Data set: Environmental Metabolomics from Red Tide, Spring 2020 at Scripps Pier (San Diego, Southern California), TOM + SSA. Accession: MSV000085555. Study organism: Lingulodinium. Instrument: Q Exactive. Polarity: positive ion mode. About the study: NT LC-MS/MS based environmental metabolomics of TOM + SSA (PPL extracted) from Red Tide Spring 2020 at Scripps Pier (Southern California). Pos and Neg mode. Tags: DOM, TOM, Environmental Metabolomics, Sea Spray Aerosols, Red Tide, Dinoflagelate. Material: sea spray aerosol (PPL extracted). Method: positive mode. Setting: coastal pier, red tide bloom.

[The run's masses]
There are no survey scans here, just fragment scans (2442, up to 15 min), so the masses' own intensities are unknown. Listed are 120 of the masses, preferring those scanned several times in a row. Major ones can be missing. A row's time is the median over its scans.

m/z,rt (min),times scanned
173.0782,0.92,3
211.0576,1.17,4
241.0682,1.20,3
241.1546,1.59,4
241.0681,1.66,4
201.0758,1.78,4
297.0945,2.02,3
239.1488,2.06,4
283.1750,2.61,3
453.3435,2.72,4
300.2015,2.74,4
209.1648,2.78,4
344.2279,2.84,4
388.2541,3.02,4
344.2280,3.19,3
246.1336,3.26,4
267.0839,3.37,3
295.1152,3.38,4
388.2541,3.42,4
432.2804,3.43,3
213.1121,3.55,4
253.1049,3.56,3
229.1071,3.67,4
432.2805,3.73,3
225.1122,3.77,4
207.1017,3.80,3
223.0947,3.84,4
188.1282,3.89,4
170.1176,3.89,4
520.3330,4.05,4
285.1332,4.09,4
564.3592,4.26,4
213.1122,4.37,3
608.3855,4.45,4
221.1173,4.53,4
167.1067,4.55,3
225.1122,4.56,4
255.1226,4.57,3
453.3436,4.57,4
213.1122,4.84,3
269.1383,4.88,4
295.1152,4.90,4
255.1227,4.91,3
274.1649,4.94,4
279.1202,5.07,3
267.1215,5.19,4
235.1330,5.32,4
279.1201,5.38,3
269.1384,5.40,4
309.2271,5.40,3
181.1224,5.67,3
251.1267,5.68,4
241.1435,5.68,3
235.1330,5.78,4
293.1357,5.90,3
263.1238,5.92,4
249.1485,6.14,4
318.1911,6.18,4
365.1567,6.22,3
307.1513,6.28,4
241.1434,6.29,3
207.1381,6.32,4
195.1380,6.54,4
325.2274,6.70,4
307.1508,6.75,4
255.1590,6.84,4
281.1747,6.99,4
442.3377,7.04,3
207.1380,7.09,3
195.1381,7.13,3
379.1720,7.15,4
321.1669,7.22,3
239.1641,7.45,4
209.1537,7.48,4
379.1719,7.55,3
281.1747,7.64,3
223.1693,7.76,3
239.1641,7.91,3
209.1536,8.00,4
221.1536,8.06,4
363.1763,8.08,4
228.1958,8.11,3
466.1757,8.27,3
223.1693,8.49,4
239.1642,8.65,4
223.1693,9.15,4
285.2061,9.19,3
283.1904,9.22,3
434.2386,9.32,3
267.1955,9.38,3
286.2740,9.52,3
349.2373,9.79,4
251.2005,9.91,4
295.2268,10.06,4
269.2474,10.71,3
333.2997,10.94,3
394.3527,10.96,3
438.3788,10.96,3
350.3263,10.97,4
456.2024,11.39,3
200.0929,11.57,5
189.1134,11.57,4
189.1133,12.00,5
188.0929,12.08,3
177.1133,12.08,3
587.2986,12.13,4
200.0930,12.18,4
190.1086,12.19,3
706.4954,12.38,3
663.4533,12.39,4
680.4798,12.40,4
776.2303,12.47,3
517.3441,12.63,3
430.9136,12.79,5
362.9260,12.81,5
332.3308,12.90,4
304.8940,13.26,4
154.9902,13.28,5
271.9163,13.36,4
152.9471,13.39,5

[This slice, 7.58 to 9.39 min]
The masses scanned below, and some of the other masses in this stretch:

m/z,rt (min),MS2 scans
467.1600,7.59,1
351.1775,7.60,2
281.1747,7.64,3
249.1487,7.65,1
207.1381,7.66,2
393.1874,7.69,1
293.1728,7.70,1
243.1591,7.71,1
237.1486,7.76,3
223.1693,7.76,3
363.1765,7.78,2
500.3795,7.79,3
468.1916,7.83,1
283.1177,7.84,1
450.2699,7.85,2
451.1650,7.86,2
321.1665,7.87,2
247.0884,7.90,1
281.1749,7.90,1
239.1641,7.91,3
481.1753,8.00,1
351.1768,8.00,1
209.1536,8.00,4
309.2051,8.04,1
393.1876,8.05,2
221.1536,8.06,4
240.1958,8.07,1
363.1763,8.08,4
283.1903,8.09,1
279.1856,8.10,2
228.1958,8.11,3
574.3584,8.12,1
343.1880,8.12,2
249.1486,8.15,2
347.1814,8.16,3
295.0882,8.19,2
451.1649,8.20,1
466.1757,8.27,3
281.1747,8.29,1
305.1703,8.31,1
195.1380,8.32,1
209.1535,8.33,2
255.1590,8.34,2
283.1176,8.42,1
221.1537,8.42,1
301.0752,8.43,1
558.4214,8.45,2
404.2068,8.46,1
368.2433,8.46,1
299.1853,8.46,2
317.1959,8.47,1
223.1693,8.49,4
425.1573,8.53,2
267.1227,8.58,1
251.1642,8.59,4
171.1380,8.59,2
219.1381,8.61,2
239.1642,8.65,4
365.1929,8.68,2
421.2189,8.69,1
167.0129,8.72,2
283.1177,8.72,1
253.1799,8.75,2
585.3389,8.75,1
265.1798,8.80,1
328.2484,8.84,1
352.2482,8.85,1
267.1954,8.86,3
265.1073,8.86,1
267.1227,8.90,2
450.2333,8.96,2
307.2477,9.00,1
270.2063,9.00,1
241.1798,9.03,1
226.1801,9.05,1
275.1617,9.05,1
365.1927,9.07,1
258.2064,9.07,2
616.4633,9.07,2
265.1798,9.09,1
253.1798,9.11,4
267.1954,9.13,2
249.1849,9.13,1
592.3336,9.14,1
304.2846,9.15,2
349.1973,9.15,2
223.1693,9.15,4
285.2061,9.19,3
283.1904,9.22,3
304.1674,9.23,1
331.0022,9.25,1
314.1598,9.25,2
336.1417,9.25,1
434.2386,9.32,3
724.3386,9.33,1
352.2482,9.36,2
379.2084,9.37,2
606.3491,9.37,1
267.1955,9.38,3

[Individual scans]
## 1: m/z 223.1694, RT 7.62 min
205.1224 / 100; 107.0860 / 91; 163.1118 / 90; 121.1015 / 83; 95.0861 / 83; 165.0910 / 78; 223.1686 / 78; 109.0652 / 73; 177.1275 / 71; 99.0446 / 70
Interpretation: Composition C14H23O2+; not identified further. Estimated probability 1.00.
Peaks:
- 95.0861 C7H11+
- 99.0446 C5H7O2+
- 107.0860 C8H11+
- 109.0652 C7H9O+
- 163.1118 C11H15O+ (loss of C3H8O)
- 165.0910 C10H13O2+ (loss of C4H10)
- 177.1275 C12H17O+ (loss of C2H6O)
- 223.1686 C14H23O2+ precursor

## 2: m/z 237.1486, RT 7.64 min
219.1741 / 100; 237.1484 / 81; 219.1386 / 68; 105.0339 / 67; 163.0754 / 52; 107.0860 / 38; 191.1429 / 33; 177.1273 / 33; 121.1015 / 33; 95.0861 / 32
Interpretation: Likely formula C14H20O3 ([M+H]+, ion C14H21O3+). Estimated probability 0.89.
Peaks:
- 95.0861 C7H11+
- 105.0339 C7H5O+
- 107.0860 C8H11+
- 163.0754 C10H11O2+ (loss of C4H10O)
- 177.1273 C12H17O+ (loss of C2H4O2)
- 191.1429 C13H19O+ (loss of CH2O2)
- 219.1386 C14H19O2+ (loss of H2O)
- 237.1484 C14H21O3+ precursor

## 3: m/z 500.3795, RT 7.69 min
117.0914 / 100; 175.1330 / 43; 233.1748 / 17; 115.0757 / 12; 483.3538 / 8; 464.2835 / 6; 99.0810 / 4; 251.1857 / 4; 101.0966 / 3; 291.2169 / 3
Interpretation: Likely PPG (8), CC(O)COC(C)COC(C)COC(C)COC(C)COC(C)COC(C)COC(C)CO (C24H50O9, [M+NH4]+). Estimated probability 0.75.
Peaks:
- 99.0810 C6H11O+
- 115.0757 C6H11O2+
- 117.0914 C6H13O2+
- 175.1330 C9H19O3+
- 233.1748 C12H25O4+
- 483.3538 C24H51O9+ (loss of NH3)
Chance of each structure for C24H50O9 [M+NH4]+:
- PPG (8), CC(O)COC(C)COC(C)COC(C)COC(C)COC(C)COC(C)COC(C)CO (0.75)
- OCCCOCCCOCCCOCCCOCCCOCCCOCCCOCCCO (0.05)
- CC(O)COC(C)COC(C)COC(C)COCC(C)OCC(C)OCC(C)OCC(C)O (0.04)
- not listed (0.16)

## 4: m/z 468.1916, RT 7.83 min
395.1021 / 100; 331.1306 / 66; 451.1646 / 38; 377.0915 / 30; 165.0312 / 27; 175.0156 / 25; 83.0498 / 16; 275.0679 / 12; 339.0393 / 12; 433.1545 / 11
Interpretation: Level 4: C24H32NO5P | [M+Na]+.
Peaks:
- 83.0498 C5H7O+
- 339.0393 C16H13NaO5P+
- 395.1021 C20H21NaO5P+ (loss of C4H11N)
- 451.1646 C24H29NaO5P+ (loss of NH3)

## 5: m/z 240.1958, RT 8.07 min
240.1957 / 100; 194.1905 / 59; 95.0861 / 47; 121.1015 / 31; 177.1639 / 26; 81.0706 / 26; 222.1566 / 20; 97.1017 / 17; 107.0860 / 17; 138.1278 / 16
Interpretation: Composition C14H26NO2+; not identified further. Estimated probability 1.00.
Peaks:
- 81.0706 C6H9+
- 95.0861 C7H11+
- 97.1017 C7H13+
- 107.0860 C8H11+
- 138.1278 C9H16N+
- 177.1639 C13H21+ (loss of CH5NO2)
- 194.1905 C13H24N+ (loss of CH2O2)
- 240.1957 C14H26NO2+ precursor
Chance of each structure:
- 14-amino-14-oxotetradecanoic acid, NC(=O)CCCCCCCCCCCCC(=O)O as [M+H-H2O]+ (in silico) (0.11)
- azacyclopentadecane-2,15-dione, O=C1CCCCCCCCCCCCC(=O)N1 as [M+H]+ (0.09)
- 13-cyanotridecanoic acid, N#CCCCCCCCCCCCCC(=O)O as [M+H]+ (0.05)
- not listed (0.75)

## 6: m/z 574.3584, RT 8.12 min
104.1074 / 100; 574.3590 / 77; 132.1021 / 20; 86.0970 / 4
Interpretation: Formula only (level 4): C29H51NO10, [M+H]+.
Peaks:
- 86.0970 C5H12N+
- 104.1074 C5H14NO+
- 132.1021 C6H14NO2+
- 574.3590 C29H52NO10+ precursor

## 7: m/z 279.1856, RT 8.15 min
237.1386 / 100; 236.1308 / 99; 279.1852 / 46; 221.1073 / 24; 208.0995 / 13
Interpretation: Likely formula C19H22N2 ([M+H]+, ion C19H23N2+). Estimated probability 0.91.
Peaks:
- 208.0995 C14H12N2+•
- 221.1073 C15H13N2+ (loss of C4H10)
- 236.1308 C16H16N2+•
- 237.1386 C16H17N2+ (loss of C3H6)
- 279.1852 C19H23N2+ precursor
Chance of each structure for C19H22N2 [M+H]+:
- CCN(c1ccc(-c2cc3ccccc3[nH]2)cc1)C(C)C (in silico) (0.10)
- not listed (0.90)

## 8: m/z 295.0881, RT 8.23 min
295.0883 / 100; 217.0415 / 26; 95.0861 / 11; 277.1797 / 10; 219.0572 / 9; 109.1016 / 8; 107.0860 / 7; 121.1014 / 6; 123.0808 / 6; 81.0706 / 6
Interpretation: Composition C19H16ClO+; not identified further. This ion alone may not settle the call.

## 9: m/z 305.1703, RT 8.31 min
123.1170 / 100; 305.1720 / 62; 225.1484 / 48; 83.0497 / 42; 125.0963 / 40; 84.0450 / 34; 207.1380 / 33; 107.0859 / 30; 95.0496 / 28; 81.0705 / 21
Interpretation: Ranked ion formulas (unconfirmed): C13H25N2O6+, score 0.58. If right, neutral C13H24N2O6, [M+H]+. Under C13H25N2O6+: peaks explained: 125.0963 C8H13O+, 123.1170 C9H15+, 107.0859 C8H11+, 95.0496 C6H7O+, 84.0450 C4H6NO+, 83.0497 C5H7O+, 81.0705 C6H9+. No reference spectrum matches.

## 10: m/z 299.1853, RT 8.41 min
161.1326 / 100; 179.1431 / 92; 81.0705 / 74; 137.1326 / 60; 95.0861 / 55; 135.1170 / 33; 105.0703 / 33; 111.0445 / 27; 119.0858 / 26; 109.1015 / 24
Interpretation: Composition C16H27O5+; not identified further. Estimated probability 0.99.
Peaks:
- 81.0705 C6H9+
- 95.0861 C7H11+
- 105.0703 C8H9+
- 109.1015 C8H13+
- 111.0445 C6H7O2+
- 119.0858 C9H11+
- 135.1170 C10H15+
- 137.1326 C10H17+
- 161.1326 C12H17+
- 179.1431 C12H19O+

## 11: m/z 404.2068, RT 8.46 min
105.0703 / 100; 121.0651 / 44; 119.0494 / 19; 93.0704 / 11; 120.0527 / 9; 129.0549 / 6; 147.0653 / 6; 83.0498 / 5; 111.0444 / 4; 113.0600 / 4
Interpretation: Likely formula C22H26O6 ([M+NH4]+, ion C22H30NO6+). Estimated probability 0.94.
Peaks:
- 83.0498 C5H7O+
- 93.0704 C7H9+
- 105.0703 C8H9+
- 111.0444 C6H7O2+
- 119.0494 C8H7O+
- 121.0651 C8H9O+
- 129.0549 C6H9O3+
- 147.0653 C6H11O4+
Chance of each structure for C22H26O6 [M+NH4]+:
- Cc1ccc(C2OC3COC(c4ccc(C)cc4)OC3C(C(O)CO)O2)cc1 (0.47)
- Cc1ccc(C2OCC(C(O)C(O)C3COC(c4ccc(C)cc4)O3)O2)cc1 (0.09)
- Cc1ccccc1C1OC2COC(c3ccccc3C)OC2C(C(O)CO)O1 (0.04)
- Cc1ccc(C2OCC(C3OC(c4ccc(C)cc4)OC3C(O)CO)O2)cc1 (0.03)
- not listed (0.37)

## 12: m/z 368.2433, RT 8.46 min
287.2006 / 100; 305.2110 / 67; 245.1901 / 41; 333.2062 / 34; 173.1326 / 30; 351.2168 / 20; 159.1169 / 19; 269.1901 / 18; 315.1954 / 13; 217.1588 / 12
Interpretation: Likely formula C20H30O5 ([M+NH4]+, ion C20H34NO5+). Estimated probability 0.96.
Peaks:
- 159.1169 C12H15+
- 173.1326 C13H17+
- 217.1588 C15H21O+
- 245.1901 C17H25O+
- 269.1901 C19H25O+
- 287.2006 C19H27O2+
- 305.2110 C19H29O3+ (loss of CH5NO2)
- 315.1954 C20H27O3+ (loss of 2 H2O + NH3)
- 333.2062 C20H29O4+ (loss of H2O + NH3)
- 351.2168 C20H31O5+ (loss of NH3)

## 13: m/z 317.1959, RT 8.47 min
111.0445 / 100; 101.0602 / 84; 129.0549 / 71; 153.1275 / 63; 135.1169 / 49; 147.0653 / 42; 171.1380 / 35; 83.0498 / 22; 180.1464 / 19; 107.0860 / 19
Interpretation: Likely formula C16H28O6 ([M+H]+, ion C16H29O6+). Estimated probability 0.94.
Peaks:
- 83.0498 C5H7O+
- 101.0602 C5H9O2+
- 107.0860 C8H11+
- 111.0445 C6H7O2+
- 129.0549 C6H9O3+
- 135.1169 C10H15+
- 147.0653 C6H11O4+
- 153.1275 C10H17O+
- 171.1380 C10H19O2+

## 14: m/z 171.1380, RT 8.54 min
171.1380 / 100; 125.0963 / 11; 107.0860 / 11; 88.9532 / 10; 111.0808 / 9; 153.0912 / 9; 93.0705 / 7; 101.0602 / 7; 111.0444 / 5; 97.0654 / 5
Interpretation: Likely formula C10H18O2 ([M+H]+, ion C10H19O2+). Estimated probability 0.95.
Peaks:
- 93.0705 C7H9+
- 97.0654 C6H9O+ (loss of C4H10O)
- 101.0602 C5H9O2+ (loss of C5H10)
- 107.0860 C8H11+
- 111.0808 C7H11O+ (loss of C3H8O)
- 125.0963 C8H13O+ (loss of C2H6O)
- 171.1380 C10H19O2+ precursor

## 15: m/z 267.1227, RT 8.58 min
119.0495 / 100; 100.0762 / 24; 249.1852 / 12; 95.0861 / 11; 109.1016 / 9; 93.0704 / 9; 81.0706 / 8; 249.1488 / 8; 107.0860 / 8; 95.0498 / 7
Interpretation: Likely formula C14H18O5 ([M+H]+, ion C14H19O5+). Estimated probability 0.85.
Peaks:
- 81.0706 C6H9+
- 93.0704 C7H9+
- 95.0498 C6H7O+
- 95.0861 C7H11+
- 107.0860 C8H11+
- 109.1016 C8H13+
- 119.0495 C8H7O+

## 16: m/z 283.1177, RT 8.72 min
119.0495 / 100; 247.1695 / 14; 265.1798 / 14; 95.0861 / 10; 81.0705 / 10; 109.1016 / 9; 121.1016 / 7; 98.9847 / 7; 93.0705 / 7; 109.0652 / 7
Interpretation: Composition C14H19O6+; not identified further. Estimated probability 1.00.
Peaks:
- 81.0705 C6H9+
- 93.0705 C7H9+
- 95.0861 C7H11+
- 109.0652 C7H9O+
- 109.1016 C8H13+
- 119.0495 C8H7O+

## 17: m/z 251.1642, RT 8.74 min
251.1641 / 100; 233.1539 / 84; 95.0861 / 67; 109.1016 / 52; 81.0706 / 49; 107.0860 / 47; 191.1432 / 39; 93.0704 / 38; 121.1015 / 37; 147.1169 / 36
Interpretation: Composition C15H23O3+; not identified further. Estimated probability 1.00.
Peaks:
- 81.0706 C6H9+
- 93.0704 C7H9+
- 95.0861 C7H11+
- 107.0860 C8H11+
- 109.1016 C8H13+
- 147.1169 C11H15+
- 191.1432 C13H19O+ (loss of C2H4O2)
- 233.1539 C15H21O2+ (loss of H2O)
- 251.1641 C15H23O3+ precursor

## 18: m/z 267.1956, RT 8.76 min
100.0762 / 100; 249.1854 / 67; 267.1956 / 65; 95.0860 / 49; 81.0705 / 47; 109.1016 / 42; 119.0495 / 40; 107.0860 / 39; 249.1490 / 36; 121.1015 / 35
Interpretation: Composition C16H27O3+; not identified further. Estimated probability 0.99.
Peaks:
- 81.0705 C6H9+
- 95.0860 C7H11+
- 107.0860 C8H11+
- 109.1016 C8H13+
- 119.0495 C8H7O+
- 249.1854 C16H25O2+ (loss of H2O)
- 267.1956 C16H27O3+ precursor

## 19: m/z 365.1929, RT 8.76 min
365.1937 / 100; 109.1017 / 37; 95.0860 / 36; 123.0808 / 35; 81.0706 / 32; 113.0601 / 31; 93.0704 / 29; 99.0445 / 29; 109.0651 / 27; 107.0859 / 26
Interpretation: Ion formula probably C18H30NaO6+. This scan alone may not settle the call. Estimated probability 0.81.
Peaks:
- 81.0706 C6H9+
- 93.0704 C7H9+
- 95.0860 C7H11+
- 99.0445 C5H7O2+
- 107.0859 C8H11+
- 109.0651 C7H9O+
- 109.1017 C8H13+
- 113.0601 C6H9O2+
- 365.1937 C18H30NaO6+ precursor

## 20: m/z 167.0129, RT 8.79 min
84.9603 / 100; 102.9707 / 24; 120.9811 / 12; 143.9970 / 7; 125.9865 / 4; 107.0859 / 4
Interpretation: Likely inorganic or metal-containing ion. Estimated probability 0.80.

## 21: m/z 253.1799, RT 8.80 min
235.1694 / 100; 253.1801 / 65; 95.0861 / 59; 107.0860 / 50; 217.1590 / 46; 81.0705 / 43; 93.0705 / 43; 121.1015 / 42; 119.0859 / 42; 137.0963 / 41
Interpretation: Likely formula C15H24O3 ([M+H]+, ion C15H25O3+). Estimated probability 0.84.
Peaks:
- 81.0705 C6H9+
- 93.0705 C7H9+
- 95.0861 C7H11+
- 107.0860 C8H11+
- 119.0859 C9H11+
- 137.0963 C9H13O+
- 217.1590 C15H21O+ (loss of 2 H2O)
- 235.1694 C15H23O2+ (loss of H2O)
- 253.1801 C15H25O3+ precursor

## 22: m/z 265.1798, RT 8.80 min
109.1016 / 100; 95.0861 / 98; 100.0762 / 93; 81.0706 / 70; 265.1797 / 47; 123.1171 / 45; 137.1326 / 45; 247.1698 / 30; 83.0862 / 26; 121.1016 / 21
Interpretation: Composition C16H25O3+; not identified further. Estimated probability 1.00.
Peaks:
- 81.0706 C6H9+
- 83.0862 C6H11+
- 95.0861 C7H11+
- 109.1016 C8H13+
- 123.1171 C9H15+
- 137.1326 C10H17+
- 247.1698 C16H23O2+ (loss of H2O)
- 265.1797 C16H25O3+ precursor

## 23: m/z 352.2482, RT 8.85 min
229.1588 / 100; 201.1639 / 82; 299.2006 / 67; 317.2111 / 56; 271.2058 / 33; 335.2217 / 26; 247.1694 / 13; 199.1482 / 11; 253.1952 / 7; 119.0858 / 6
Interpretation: Likely formula C20H30O4 ([M+NH4]+, ion C20H34NO4+). Estimated probability 0.98.
Peaks:
- 119.0858 C9H11+
- 201.1639 C15H21+
- 247.1694 C16H23O2+
- 253.1952 C19H25+
- 271.2058 C19H27O+
- 299.2006 C20H27O2+ (loss of 2 H2O + NH3)
- 317.2111 C20H29O3+ (loss of H2O + NH3)
- 335.2217 C20H31O4+ (loss of NH3)

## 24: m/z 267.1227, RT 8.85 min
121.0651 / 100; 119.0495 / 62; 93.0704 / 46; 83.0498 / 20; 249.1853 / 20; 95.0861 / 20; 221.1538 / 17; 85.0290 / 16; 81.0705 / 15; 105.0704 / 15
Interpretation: Composition C14H19O5+; not identified further. Estimated probability 0.97.
Peaks:
- 81.0705 C6H9+
- 83.0498 C5H7O+
- 85.0290 C4H5O2+
- 93.0704 C7H9+
- 95.0861 C7H11+
- 105.0704 C8H9+
- 119.0495 C8H7O+
- 121.0651 C8H9O+

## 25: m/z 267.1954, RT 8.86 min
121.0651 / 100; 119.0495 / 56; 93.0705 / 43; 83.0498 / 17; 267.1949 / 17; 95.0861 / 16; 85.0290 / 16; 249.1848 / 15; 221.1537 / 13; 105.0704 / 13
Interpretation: Composition C16H27O3+; not identified further. Estimated probability 0.99.
Peaks:
- 83.0498 C5H7O+
- 85.0290 C4H5O2+
- 93.0705 C7H9+
- 95.0861 C7H11+
- 105.0704 C8H9+
- 119.0495 C8H7O+
- 121.0651 C8H9O+
- 221.1537 C14H21O2+ (loss of C2H6O)
- 249.1848 C16H25O2+ (loss of H2O)
- 267.1949 C16H27O3+ precursor

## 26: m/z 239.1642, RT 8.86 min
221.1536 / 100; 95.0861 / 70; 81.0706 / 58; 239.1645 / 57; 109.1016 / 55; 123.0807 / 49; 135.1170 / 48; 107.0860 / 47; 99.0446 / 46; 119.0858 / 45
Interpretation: Composition C14H23O3+; not identified further. Estimated probability 0.99.
Peaks:
- 81.0706 C6H9+
- 95.0861 C7H11+
- 99.0446 C5H7O2+
- 107.0860 C8H11+
- 109.1016 C8H13+
- 119.0858 C9H11+
- 135.1170 C10H15+
- 221.1536 C14H21O2+ (loss of H2O)
- 239.1645 C14H23O3+ precursor

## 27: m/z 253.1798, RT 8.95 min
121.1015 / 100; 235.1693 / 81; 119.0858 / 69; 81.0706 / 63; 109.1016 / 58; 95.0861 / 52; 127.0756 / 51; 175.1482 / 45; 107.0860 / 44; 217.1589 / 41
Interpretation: Composition C15H25O3+; not identified further. Estimated probability 1.00.
Peaks:
- 81.0706 C6H9+
- 95.0861 C7H11+
- 107.0860 C8H11+
- 109.1016 C8H13+
- 119.0858 C9H11+
- 127.0756 C7H11O2+
- 175.1482 C13H19+ (loss of C2H6O3)
- 217.1589 C15H21O+ (loss of 2 H2O)
- 235.1693 C15H23O2+ (loss of H2O)

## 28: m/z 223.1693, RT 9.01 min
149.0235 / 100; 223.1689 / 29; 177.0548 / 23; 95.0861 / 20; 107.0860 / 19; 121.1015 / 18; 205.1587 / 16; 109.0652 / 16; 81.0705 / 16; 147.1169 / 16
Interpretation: Composition C14H23O2+; not identified further. Estimated probability 1.00.
Peaks:
- 81.0705 C6H9+
- 95.0861 C7H11+
- 107.0860 C8H11+
- 109.0652 C7H9O+
- 147.1169 C11H15+ (loss of C3H8O2)
- 205.1587 C14H21O+ (loss of H2O)
- 223.1689 C14H23O2+ precursor

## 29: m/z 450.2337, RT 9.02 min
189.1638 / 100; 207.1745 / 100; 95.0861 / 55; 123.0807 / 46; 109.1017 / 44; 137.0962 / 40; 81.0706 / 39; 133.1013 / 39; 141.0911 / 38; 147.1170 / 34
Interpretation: Ion formula probably C20H36NO10+. Estimated probability 0.65.
Peaks:
- 81.0706 C6H9+
- 95.0861 C7H11+
- 109.1017 C8H13+
- 133.1013 C10H13+
- 137.0962 C9H13O+
- 141.0911 C8H13O2+
- 147.1170 C11H15+
- 189.1638 C14H21+
- 207.1745 C14H23O+

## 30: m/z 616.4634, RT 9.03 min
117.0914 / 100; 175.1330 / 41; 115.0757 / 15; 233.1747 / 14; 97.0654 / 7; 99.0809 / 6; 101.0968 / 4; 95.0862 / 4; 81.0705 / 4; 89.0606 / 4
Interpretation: [M+NH4]+ of C30H62O11; best candidate, uncertain: PPG (10), CC(O)COC(C)COC(C)COC(C)COC(C)COC(C)COC(C)COC(C)COC(C)COC(C)CO. Estimated probability 0.67.
Peaks:
- 81.0705 C6H9+
- 95.0862 C7H11+
- 97.0654 C6H9O+
- 99.0809 C6H11O+
- 101.0968 C6H13O+
- 115.0757 C6H11O2+
- 117.0914 C6H13O2+
- 175.1330 C9H19O3+
- 233.1747 C12H25O4+
Chance of each structure for C30H62O11 [M+NH4]+:
- PPG (10), CC(O)COC(C)COC(C)COC(C)COC(C)COC(C)COC(C)COC(C)COC(C)COC(C)CO (0.67)
- CC(O)COC(C)COC(C)COC(C)COC(C)COCC(C)OCC(C)OCC(C)OCC(C)OCC(C)O (0.07)
- not listed (0.26)

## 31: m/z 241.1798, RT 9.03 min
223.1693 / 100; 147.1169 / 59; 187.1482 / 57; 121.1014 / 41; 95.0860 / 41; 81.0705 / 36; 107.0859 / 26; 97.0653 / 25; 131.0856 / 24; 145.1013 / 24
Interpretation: A weak lead: FA 14:2;O, C14H24O3, [M+H]+. Estimated probability 0.50.
Peaks:
- 81.0705 C6H9+
- 95.0860 C7H11+
- 97.0653 C6H9O+
- 107.0859 C8H11+
- 131.0856 C10H11+
- 145.1013 C11H13+
- 147.1169 C11H15+
- 187.1482 C14H19+ (loss of 3 H2O)
- 223.1693 C14H23O2+ (loss of H2O)

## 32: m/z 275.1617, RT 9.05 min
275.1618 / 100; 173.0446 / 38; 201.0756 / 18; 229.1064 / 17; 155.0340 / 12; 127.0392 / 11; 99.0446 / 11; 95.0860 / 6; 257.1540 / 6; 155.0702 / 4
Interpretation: Composition C15H24NaO3+; not identified further. This ion alone may not settle the call.

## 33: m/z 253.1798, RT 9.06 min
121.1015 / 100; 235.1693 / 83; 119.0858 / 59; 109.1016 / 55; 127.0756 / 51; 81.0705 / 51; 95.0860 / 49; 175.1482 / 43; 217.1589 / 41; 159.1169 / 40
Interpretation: Composition C15H25O3+; not identified further. Estimated probability 1.00.
Peaks:
- 81.0705 C6H9+
- 95.0860 C7H11+
- 109.1016 C8H13+
- 119.0858 C9H11+
- 127.0756 C7H11O2+
- 159.1169 C12H15+
- 175.1482 C13H19+ (loss of C2H6O3)
- 217.1589 C15H21O+ (loss of 2 H2O)
- 235.1693 C15H23O2+ (loss of H2O)

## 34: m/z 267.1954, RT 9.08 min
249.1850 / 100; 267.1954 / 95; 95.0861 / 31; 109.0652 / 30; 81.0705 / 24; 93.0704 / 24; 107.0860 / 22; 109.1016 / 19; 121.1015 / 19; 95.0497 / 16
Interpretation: Composition C16H27O3+; not identified further. Estimated probability 1.00.
Peaks:
- 81.0705 C6H9+
- 93.0704 C7H9+
- 95.0497 C6H7O+
- 95.0861 C7H11+
- 107.0860 C8H11+
- 109.0652 C7H9O+
- 109.1016 C8H13+
- 249.1850 C16H25O2+ (loss of H2O)
- 267.1954 C16H27O3+ precursor

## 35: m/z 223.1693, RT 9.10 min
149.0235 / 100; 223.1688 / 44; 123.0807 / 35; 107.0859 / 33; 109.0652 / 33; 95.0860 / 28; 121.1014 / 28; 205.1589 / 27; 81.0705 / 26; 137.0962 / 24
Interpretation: Composition C14H23O2+; not identified further. Estimated probability 1.00.
Peaks:
- 81.0705 C6H9+
- 95.0860 C7H11+
- 107.0859 C8H11+
- 109.0652 C7H9O+
- 137.0962 C9H13O+ (loss of C5H10O)
- 205.1589 C14H21O+ (loss of H2O)
- 223.1688 C14H23O2+ precursor

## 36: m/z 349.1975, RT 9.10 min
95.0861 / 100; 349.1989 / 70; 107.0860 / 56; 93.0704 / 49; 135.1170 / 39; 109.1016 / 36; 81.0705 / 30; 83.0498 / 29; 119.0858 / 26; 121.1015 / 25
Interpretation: Low-mass fragments fit 135.1170 C10H15+, 119.0858 C9H11+, 109.1016 C8H13+, 107.0860 C8H11+, 95.0861 C7H11+, 93.0704 C7H9+, 83.0498 C5H7O+, 81.0705 C6H9+. Ranked ion formulas (unconfirmed): C15H29N2O7+, score 0.23; C16H33N2O2S2+, score 0.09. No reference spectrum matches.

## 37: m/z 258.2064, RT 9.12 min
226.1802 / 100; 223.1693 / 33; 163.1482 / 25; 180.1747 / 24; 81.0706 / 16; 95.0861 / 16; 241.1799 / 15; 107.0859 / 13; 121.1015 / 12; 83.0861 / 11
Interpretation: Comes out with scan 31, and the two masses fit one molecule, C14H24O3, as [M+H]+ there and [M+NH4]+ here. The ion is then C14H28NO3+.
Peaks:
- 81.0706 C6H9+
- 83.0861 C6H11+
- 95.0861 C7H11+
- 107.0859 C8H11+
- 163.1482 C12H19+
- 180.1747 C12H22N+ (loss of C2H6O3)
- 223.1693 C14H23O2+ (loss of H2O + NH3)
- 226.1802 C13H24NO2+ (loss of CH4O)
- 241.1799 C14H25O3+ (loss of NH3)

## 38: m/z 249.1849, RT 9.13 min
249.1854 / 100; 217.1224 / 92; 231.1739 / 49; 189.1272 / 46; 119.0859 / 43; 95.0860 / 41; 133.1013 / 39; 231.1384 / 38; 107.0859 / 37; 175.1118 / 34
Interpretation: Composition C16H25O2+; not identified further. Estimated probability 1.00.
Peaks:
- 95.0860 C7H11+
- 107.0859 C8H11+
- 119.0859 C9H11+
- 133.1013 C10H13+
- 175.1118 C12H15O+ (loss of C4H10O)
- 189.1272 C13H17O+ (loss of C3H8O)
- 249.1854 C16H25O2+ precursor

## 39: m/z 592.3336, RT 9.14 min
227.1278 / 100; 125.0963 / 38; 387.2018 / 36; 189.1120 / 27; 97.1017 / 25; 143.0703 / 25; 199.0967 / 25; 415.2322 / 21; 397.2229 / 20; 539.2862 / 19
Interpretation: Ion formula probably C28H50NO12+.
Peaks:
- 97.1017 C7H13+
- 125.0963 C8H13O+
- 143.0703 C7H11O3+
- 189.1120 C9H17O4+
- 199.0967 C10H15O4+
- 227.1278 C12H19O4+
- 387.2018 C19H31O8+
- 397.2229 C21H33O7+
- 539.2862 C28H43O10+ (loss of 2 H2O + NH3)

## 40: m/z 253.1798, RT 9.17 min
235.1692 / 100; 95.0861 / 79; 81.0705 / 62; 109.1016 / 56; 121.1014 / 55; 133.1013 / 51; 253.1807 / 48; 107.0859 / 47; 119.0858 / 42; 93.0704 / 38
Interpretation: Composition C15H25O3+; not identified further. Estimated probability 1.00.
Peaks:
- 81.0705 C6H9+
- 93.0704 C7H9+
- 95.0861 C7H11+
- 107.0859 C8H11+
- 109.1016 C8H13+
- 119.0858 C9H11+
- 133.1013 C10H13+
- 235.1692 C15H23O2+ (loss of H2O)
- 253.1807 C15H25O3+ precursor

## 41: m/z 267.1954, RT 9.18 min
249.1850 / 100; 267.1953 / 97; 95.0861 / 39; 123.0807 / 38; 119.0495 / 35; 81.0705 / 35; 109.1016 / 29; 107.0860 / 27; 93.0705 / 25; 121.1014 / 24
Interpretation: Composition C16H27O3+; not identified further. Estimated probability 1.00.
Peaks:
- 81.0705 C6H9+
- 93.0705 C7H9+
- 95.0861 C7H11+
- 107.0860 C8H11+
- 109.1016 C8H13+
- 119.0495 C8H7O+
- 249.1850 C16H25O2+ (loss of H2O)
- 267.1953 C16H27O3+ precursor

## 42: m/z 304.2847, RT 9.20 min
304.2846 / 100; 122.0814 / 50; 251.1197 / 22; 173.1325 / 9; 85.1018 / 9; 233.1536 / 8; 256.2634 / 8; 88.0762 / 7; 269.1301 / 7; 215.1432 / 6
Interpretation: Ion formula probably C17H38NO3+. Estimated probability 0.65.
Peaks:
- 85.1018 C6H13+
- 88.0762 C4H10NO+
- 122.0814 C4H12NO3+
- 256.2634 C16H34NO+ (loss of CH4O2)
- 304.2846 C17H38NO3+ precursor

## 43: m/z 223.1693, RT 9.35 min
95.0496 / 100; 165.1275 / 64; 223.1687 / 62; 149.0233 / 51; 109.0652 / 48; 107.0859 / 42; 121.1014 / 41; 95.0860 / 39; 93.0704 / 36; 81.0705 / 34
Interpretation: Likely formula C14H22O2 ([M+H]+, ion C14H23O2+). Estimated probability 0.78.
Peaks:
- 81.0705 C6H9+
- 93.0704 C7H9+
- 95.0496 C6H7O+
- 95.0860 C7H11+
- 107.0859 C8H11+
- 109.0652 C7H9O+
- 165.1275 C11H17O+ (loss of C3H6O)
- 223.1687 C14H23O2+ precursor

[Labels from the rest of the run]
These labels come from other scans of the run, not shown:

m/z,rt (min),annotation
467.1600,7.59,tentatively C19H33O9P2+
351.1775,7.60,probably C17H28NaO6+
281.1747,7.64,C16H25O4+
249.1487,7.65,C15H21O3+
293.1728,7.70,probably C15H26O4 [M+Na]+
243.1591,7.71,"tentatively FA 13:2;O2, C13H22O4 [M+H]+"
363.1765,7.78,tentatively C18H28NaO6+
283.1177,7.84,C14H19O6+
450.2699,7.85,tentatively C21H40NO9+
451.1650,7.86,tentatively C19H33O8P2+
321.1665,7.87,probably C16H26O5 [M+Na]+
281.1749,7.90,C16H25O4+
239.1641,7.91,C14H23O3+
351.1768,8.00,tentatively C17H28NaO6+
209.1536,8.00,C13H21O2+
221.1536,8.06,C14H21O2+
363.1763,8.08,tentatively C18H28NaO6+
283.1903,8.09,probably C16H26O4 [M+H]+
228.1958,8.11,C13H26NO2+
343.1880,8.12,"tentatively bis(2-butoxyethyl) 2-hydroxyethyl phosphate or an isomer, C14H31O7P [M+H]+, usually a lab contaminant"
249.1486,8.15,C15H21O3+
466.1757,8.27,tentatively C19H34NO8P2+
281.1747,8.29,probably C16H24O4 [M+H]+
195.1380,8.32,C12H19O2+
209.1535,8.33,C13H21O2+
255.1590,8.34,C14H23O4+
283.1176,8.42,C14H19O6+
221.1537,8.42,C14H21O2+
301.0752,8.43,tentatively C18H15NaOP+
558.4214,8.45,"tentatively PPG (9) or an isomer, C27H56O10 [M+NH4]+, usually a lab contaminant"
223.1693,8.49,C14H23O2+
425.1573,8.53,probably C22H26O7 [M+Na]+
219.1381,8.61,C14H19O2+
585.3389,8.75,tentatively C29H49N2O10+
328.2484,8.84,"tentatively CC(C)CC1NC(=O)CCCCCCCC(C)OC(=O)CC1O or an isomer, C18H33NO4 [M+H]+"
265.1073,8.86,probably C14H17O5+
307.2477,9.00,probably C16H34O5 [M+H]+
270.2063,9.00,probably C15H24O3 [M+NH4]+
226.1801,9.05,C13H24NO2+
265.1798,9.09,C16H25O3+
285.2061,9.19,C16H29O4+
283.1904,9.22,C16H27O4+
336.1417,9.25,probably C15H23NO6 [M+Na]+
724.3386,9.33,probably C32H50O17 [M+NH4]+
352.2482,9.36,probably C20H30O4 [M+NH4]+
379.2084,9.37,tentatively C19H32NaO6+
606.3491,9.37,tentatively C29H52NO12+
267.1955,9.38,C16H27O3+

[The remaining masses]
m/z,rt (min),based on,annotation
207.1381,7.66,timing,probably [M+H-2H2O]+ of the molecule that gives 243.1591 (tentatively FA 13:2;O2)
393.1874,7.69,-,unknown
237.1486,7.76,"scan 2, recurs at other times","probably C14H20O3 [M+H]+ (perhaps background, or a peak's tail)"
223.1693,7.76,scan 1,C14H23O2+
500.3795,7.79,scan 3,"likely PPG (8), C24H50O9 [M+NH4]+, usually a lab contaminant"
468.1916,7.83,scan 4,probably C24H32NO5P [M+Na]+
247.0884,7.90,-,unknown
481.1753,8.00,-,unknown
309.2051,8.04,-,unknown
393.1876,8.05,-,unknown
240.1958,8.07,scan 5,C14H26NO2+
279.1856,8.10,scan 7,probably C19H22N2 [M+H]+
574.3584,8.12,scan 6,probably C29H51NO10 [M+H]+
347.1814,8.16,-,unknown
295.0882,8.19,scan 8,probably C19H16ClO+
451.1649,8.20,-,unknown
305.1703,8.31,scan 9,unknown
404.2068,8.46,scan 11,probably C22H26O6 [M+NH4]+
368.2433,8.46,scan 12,probably C20H30O5 [M+NH4]+
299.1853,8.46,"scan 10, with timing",probably [M+H-H2O]+ of the molecule that gives 317.1959 (C16H28O6)
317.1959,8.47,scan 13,probably C16H28O6 [M+H]+
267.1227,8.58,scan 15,probably C14H18O5 [M+H]+
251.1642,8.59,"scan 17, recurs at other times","C15H23O3+ (perhaps background, or a peak's tail)"
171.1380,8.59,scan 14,probably C10H18O2 [M+H]+
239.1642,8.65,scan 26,C14H23O3+
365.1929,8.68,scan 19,tentatively C18H30NaO6+
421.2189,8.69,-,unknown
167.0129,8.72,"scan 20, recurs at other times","probably an inorganic or metal-containing ion (perhaps background, or a peak's tail)"
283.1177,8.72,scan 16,C14H19O6+
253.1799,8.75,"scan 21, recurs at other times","probably C15H24O3 [M+H]+ (perhaps background, or a peak's tail)"
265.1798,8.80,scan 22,C16H25O3+
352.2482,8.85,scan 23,probably C20H30O4 [M+NH4]+
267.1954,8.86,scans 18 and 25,C16H27O3+
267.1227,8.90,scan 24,C14H19O5+
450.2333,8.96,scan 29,tentatively C20H36NO10+
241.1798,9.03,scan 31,"tentatively FA 14:2;O, C14H24O3 [M+H]+"
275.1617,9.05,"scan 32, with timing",probably [M+Na]+ of the molecule that gives 270.2063 (C15H24O3)
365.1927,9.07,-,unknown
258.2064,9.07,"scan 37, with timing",probably [M+NH4]+ of the molecule that gives 241.1798 (tentatively FA 14:2;O)
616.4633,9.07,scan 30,"tentatively PPG (10), C30H62O11 [M+NH4]+, usually a lab contaminant"
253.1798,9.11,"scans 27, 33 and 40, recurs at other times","C15H25O3+ (perhaps background, or a peak's tail)"
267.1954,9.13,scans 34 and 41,C16H27O3+
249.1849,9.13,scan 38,C16H25O2+
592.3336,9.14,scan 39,tentatively C28H50NO12+
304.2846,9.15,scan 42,tentatively C17H38NO3+
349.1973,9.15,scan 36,unknown
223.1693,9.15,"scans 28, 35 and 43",probably C14H22O2 [M+H]+
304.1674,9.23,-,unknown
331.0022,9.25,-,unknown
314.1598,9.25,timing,probably [M+H]+ of the molecule that gives 336.1417 (C15H23NO6)
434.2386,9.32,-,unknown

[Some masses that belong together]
- At 7.71 min, 2 masses probably come from one molecule, tentatively FA 13:2;O2 (C13H22O4): 243.1591 [M+H]+ and 207.1381 [M+H-2H2O]+.
- At 8.47 min, 2 masses probably come from one molecule, C16H28O6: 317.1959 [M+H]+ and 299.1853 [M+H-H2O]+.
- At 9.00 min, 2 masses probably come from one molecule, C15H24O3: 270.2063 [M+NH4]+ and 275.1617 [M+Na]+.
- At 9.03 min, 2 masses probably come from one molecule, tentatively FA 14:2;O (C14H24O3): 241.1798 [M+H]+ and 258.2064 [M+NH4]+.
- At 9.25 min, 2 masses probably come from one molecule, C15H23NO6: 336.1417 [M+Na]+ and 314.1598 [M+H]+.